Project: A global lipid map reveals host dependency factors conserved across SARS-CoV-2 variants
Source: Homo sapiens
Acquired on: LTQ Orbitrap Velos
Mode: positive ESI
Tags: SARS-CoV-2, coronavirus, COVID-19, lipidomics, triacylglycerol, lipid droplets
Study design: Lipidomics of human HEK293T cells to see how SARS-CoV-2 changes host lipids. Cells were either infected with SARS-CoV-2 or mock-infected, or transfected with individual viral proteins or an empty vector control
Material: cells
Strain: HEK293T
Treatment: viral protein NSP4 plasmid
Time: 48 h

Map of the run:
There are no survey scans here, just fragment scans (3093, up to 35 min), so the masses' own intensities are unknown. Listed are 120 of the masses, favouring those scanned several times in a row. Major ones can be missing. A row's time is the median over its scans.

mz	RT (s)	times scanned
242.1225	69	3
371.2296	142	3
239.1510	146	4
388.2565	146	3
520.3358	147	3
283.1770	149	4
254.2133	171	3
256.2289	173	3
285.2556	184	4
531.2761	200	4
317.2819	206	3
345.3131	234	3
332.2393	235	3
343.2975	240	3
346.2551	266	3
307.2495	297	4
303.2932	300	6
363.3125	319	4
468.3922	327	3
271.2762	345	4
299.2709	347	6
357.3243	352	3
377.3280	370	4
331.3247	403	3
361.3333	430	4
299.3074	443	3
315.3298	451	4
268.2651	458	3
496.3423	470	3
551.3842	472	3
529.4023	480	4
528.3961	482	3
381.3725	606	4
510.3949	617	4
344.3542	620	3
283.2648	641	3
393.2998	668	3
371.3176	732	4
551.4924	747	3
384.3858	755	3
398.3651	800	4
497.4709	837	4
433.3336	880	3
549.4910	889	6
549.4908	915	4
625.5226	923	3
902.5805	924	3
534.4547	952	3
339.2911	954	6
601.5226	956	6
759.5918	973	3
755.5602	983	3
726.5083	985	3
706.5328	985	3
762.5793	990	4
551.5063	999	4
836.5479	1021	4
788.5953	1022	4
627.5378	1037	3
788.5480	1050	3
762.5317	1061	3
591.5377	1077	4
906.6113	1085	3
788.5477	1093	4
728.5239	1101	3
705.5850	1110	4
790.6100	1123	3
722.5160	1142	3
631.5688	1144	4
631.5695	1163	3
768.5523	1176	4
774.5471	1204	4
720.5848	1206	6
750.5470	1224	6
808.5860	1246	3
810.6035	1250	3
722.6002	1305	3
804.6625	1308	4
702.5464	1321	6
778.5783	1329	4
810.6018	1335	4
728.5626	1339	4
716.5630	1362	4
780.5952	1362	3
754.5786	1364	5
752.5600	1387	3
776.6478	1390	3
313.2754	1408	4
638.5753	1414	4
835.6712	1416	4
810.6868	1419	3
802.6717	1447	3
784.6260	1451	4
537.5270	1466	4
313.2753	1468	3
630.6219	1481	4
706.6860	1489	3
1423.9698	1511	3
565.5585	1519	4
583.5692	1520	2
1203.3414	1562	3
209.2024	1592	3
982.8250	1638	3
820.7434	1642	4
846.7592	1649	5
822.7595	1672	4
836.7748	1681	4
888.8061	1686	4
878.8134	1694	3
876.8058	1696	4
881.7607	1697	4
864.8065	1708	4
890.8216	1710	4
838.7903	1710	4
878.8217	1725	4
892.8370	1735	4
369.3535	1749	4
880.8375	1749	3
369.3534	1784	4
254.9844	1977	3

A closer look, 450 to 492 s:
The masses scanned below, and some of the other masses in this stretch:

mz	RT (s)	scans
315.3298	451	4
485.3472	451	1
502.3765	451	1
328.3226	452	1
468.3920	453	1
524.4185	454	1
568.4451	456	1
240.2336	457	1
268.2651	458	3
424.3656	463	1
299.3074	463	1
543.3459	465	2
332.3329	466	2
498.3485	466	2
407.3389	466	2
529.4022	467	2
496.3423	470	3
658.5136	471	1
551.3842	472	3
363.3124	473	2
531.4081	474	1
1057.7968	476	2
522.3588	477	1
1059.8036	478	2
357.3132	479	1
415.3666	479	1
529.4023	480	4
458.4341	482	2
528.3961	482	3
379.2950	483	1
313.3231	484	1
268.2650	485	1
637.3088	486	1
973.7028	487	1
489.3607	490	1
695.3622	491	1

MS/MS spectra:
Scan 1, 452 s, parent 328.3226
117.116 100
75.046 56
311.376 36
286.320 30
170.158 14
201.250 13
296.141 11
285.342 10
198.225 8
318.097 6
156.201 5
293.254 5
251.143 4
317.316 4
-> The ion is C20H42NO2+. Much of the strong signal is not assigned to this ion.

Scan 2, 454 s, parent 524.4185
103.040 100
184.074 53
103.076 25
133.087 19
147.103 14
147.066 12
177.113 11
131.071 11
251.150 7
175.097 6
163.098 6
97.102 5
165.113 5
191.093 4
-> Low-mass fragments fit 165.113 C7H17O4+, 163.098 C7H15O4+, 147.103 C7H15O3+, 147.066 C6H11O4+, 133.087 C6H13O3+, 131.071 C6H11O3+, 103.076 C5H11O2+, 103.040 C4H7O3+, 97.102 C7H13+. Often a marker: 133.087 (polyethylene glycol unit); isomers are possible.

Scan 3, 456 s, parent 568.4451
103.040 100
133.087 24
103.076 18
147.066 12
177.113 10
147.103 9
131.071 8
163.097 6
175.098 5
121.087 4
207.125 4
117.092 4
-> Best ion formula, uncertain: C29H62NO9+. Confidence 0.51.
Peak assignments: 103.040 = C4H7O3+ | 103.076 = C5H11O2+ | 117.092 = C6H13O2+ | 121.087 = C5H13O3+ | 131.071 = C6H11O3+ | 133.087 = C6H13O3+ | 147.066 = C6H11O4+ | 147.103 = C7H15O3+ | 163.097 = C7H15O4+ | 175.098 = C8H15O4+ | 177.113 = C8H17O4+ | 207.125 = C9H19O5+

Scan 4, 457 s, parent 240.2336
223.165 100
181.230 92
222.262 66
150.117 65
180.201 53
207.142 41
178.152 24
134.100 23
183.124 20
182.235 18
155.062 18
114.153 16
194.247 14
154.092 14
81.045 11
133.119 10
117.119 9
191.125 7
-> Best ion formula, uncertain: C15H30NO+. This scan alone may not settle the call. Much of the strong signal is not assigned to this ion.

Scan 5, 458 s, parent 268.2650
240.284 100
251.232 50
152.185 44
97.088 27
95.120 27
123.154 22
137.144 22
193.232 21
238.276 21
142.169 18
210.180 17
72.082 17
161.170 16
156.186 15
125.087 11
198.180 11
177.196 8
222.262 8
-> Best ion formula, uncertain: C17H34NO+. This scan alone may not settle the call. Much of the strong signal is not assigned to this ion.

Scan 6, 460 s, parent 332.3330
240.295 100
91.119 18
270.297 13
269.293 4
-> Best ion formula, uncertain: C23H42N+. Much of the strong signal is not assigned to this ion.

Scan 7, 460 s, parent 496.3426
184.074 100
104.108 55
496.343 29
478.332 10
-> [M+H]+ of LPC 16:0, C24H50NO7P (rule-based lipid annotation).
Peak assignments: 104.108 = C5H14NO+ | 184.074 = C5H15NO4P+ | 478.332 = C24H49NO6P+ (loss of H2O) | 496.343 = C24H51NO7P+ (precursor)

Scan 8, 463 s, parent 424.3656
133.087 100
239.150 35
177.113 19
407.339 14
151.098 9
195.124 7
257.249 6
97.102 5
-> [M+NH4]+ of C22H46O6; probably Laureth-5, CCCCCCCCCCCCOCCOCCOCCOCCOCCO or a near isomer. Confidence 0.76. Likely class: Organooxygen compounds.
Peak assignments: 97.102 = C7H13+ | 151.098 = C6H15O4+ | 195.124 = C8H19O5+ | 239.150 = C10H23O6+ | 407.339 = C22H47O6+ (loss of NH3)

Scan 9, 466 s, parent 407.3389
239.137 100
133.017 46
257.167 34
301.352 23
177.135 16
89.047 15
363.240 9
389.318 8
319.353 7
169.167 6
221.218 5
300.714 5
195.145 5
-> Appears at about the same time as scan 8, and the two masses fit one molecule, C22H46O6, as [M+NH4]+ there and [M+H]+ here. So this ion is probably C22H47O6+.

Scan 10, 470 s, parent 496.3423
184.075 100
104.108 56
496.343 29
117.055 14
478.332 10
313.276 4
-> Fragments are those of a lysophosphatidylcholine. Mass fits LPC 16:0, C24H50NO7P, as [M+H]+. Branching and the place of the chain on the backbone are not determined.
Peak assignments: 104.108 = C5H14NO+ | 117.055 = C5H9O3+ | 184.075 = C5H15NO4P+ | 313.276 = C19H37O3+ | 478.332 = C24H49NO6P+ (loss of H2O) | 496.343 = C24H51NO7P+ (precursor)

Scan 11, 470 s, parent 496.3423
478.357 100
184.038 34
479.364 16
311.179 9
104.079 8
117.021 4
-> Best ion formula, uncertain: C24H51NO7P+. Much of the strong signal is not assigned to this ion.

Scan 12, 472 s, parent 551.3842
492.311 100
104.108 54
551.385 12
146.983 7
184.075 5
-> Best ion formula, uncertain: C32H52N2NaO4+. Another ion of the same compound would help confirm this. Confidence 0.71.
Peak assignments: 104.108 = C5H14NO+ | 492.311 = C29H43NNaO4+ (loss of C3H9N) | 551.385 = C32H52N2NaO4+ (precursor)

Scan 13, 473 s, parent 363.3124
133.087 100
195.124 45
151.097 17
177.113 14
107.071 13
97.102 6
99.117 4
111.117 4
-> [M+H]+ of 3,6,9,12-Tetraoxatetracosan-1-ol (C20H42O5); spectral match. CCCCCCCCCCCCOCCOCCOCCOCCO The spectrum does not place double bonds or branches.
Peak assignments: 151.097 = C6H15O4+ | 195.124 = C8H19O5+

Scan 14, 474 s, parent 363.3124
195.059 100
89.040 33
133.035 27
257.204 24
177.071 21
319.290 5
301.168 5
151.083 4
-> The ion is C20H43O5+. This scan alone may not settle the call. Much of the strong signal is not assigned to this ion.

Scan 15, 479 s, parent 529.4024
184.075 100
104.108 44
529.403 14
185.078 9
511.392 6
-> Formula only (level 4): ion C32H53N2O4+; adduct uncertain.
Peak assignments: 104.108 = C5H14NO+ | 511.392 = C32H51N2O3+ (loss of H2O) | 529.403 = C32H53N2O4+ (precursor)

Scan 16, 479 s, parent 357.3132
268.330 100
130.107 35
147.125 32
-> The ion is C20H41N2O3+. This scan alone may not settle the call. Much of the strong signal is not assigned to this ion.

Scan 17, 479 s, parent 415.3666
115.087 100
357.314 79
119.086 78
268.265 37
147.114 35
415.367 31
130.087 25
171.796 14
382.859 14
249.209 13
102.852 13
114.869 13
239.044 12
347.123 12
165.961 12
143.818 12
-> Low-mass fragments fit 147.114 C6H15N2O2+, 130.087 C6H12NO2+, 119.086 C9H11+, 115.087 C5H11N2O+. Candidate ion formulas, none certain: C22H47N4O3+, score 0.17.

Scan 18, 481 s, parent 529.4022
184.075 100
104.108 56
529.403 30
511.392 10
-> The ion is best explained as C32H53N2O4+.
Peak assignments: 104.108 = C5H14NO+ | 511.392 = C32H51N2O3+ (loss of H2O) | 529.403 = C32H53N2O4+ (precursor)

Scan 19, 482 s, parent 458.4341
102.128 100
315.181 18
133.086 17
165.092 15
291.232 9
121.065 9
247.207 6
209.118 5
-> Low-mass fragments fit 165.092 C10H13O2+, 121.065 C8H9O+, 102.128 C6H16N+. Candidate ion formulas, none certain: C26H56N3O3+, score 0.26.

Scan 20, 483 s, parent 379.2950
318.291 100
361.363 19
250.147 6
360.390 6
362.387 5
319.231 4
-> The ion is C20H40N2NaO3+. Another ion of the same compound would help confirm this.

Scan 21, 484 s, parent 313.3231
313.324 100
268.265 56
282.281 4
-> Likely formula C19H40N2O ([M+H]+, ion C19H41N2O+). Confidence 0.91.
Chance of each structure for C19H40N2O [M+H]+: N-[3-(dimethylamino)propyl]tetradecanamide, CCCCCCCCCCCCCC(=O)NCCCN(C)C 0.43 | N-[3-(dimethylamino)propyl]-2-hexyloctanamide, CCCCCCC(CCCCCC)C(=O)NCCCN(C)C 0.05 | N-[2-(dimethylamino)ethyl]-N-methyltetradecanamide, CCCCCCCCCCCCCC(=O)N(C)CCN(C)C 0.03 | other 0.49
Peak assignments: 268.265 = C17H34NO+ (loss of C2H7N) | 282.281 = C18H36NO+ (loss of CH5N) | 313.324 = C19H41N2O+ (precursor)

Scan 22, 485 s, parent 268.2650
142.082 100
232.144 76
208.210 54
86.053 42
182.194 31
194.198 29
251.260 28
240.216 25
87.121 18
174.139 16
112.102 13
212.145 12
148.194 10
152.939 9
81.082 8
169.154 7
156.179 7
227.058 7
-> Best ion formula, uncertain: C17H34NO+. This scan alone may not settle the call. Much of the strong signal is not assigned to this ion.

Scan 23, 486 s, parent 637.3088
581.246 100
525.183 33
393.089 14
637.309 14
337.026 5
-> Precursor loses C4H8 to 581.246. Candidate ion formulas, none certain: C33H51O8P2+, score 0.43.

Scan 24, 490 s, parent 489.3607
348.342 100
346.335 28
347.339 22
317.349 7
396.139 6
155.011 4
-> The ion is C30H49O5+. This scan alone may not settle the call. Confidence 0.90.
Chance of each structure for C30H48O5 [M+H]+: bayogenin, CC1(C)CCC2(C(=O)O)CCC3(C)C(=CCC4C5(C)CC(O)C(O)C(C)(CO)C5CCC43C)C2C1 0.11 | other 0.89

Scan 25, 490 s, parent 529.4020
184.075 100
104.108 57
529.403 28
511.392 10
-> Candidate ion formulas, none certain: C32H53N2O4+, score 0.82. The first would be C32H52N2O4 as [M+H]+. Assuming C32H53N2O4+: fragment formulas: 511.392 C32H51N2O3+, 104.108 C5H14NO+.

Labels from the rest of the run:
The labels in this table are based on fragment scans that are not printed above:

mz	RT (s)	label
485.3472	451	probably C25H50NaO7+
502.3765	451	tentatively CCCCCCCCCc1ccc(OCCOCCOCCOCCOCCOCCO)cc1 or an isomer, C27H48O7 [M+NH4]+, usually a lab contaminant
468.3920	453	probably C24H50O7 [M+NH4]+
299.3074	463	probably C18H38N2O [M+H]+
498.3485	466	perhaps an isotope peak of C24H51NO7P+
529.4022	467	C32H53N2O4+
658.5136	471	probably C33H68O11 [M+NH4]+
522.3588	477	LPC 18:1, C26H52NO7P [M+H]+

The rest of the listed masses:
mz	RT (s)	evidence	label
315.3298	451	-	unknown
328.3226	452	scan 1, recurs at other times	probably C20H42NO2+ (the spectrum may be mixed) (perhaps background, or a peak's tail)
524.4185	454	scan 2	unknown
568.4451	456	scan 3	tentatively C29H62NO9+
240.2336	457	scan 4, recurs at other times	tentatively C15H30NO+ (the spectrum may be mixed) (perhaps background, or a peak's tail)
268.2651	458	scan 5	tentatively C17H34NO+ (the spectrum may be mixed)
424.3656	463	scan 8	likely Laureth-5 or an isomer, C22H46O6 [M+NH4]+, usually a lab contaminant
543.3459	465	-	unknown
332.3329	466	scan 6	tentatively C23H42N+ (the spectrum may be mixed)
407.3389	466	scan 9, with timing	probably [M+H]+ of the molecule that gives 424.3656 (likely Laureth-5 or an isomer), usually a lab contaminant
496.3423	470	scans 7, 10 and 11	LPC 16:0, C24H50NO7P [M+H]+
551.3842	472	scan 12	tentatively C32H52N2NaO4+
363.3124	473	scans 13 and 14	putatively 3,6,9,12-Tetraoxatetracosan-1-ol or an isomer, C20H42O5 [M+H]+, usually a lab contaminant
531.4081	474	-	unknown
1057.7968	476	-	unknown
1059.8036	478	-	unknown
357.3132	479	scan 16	probably C20H41N2O3+ (the spectrum may be mixed)
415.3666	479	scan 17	unknown
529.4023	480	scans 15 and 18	C32H53N2O4+
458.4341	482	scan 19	unknown
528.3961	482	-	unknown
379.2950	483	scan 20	probably C20H40N2NaO3+
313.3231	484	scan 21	probably C19H40N2O [M+H]+
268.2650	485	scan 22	tentatively C17H34NO+ (the spectrum may be mixed)
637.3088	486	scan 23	unknown
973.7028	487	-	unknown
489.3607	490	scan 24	probably C30H49O5+
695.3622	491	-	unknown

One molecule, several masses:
- At 463 s, 2 masses probably come from one molecule, likely Laureth-5 or an isomer (C22H46O6), usually a lab contaminant: 424.3656 [M+NH4]+ and 407.3389 [M+H]+.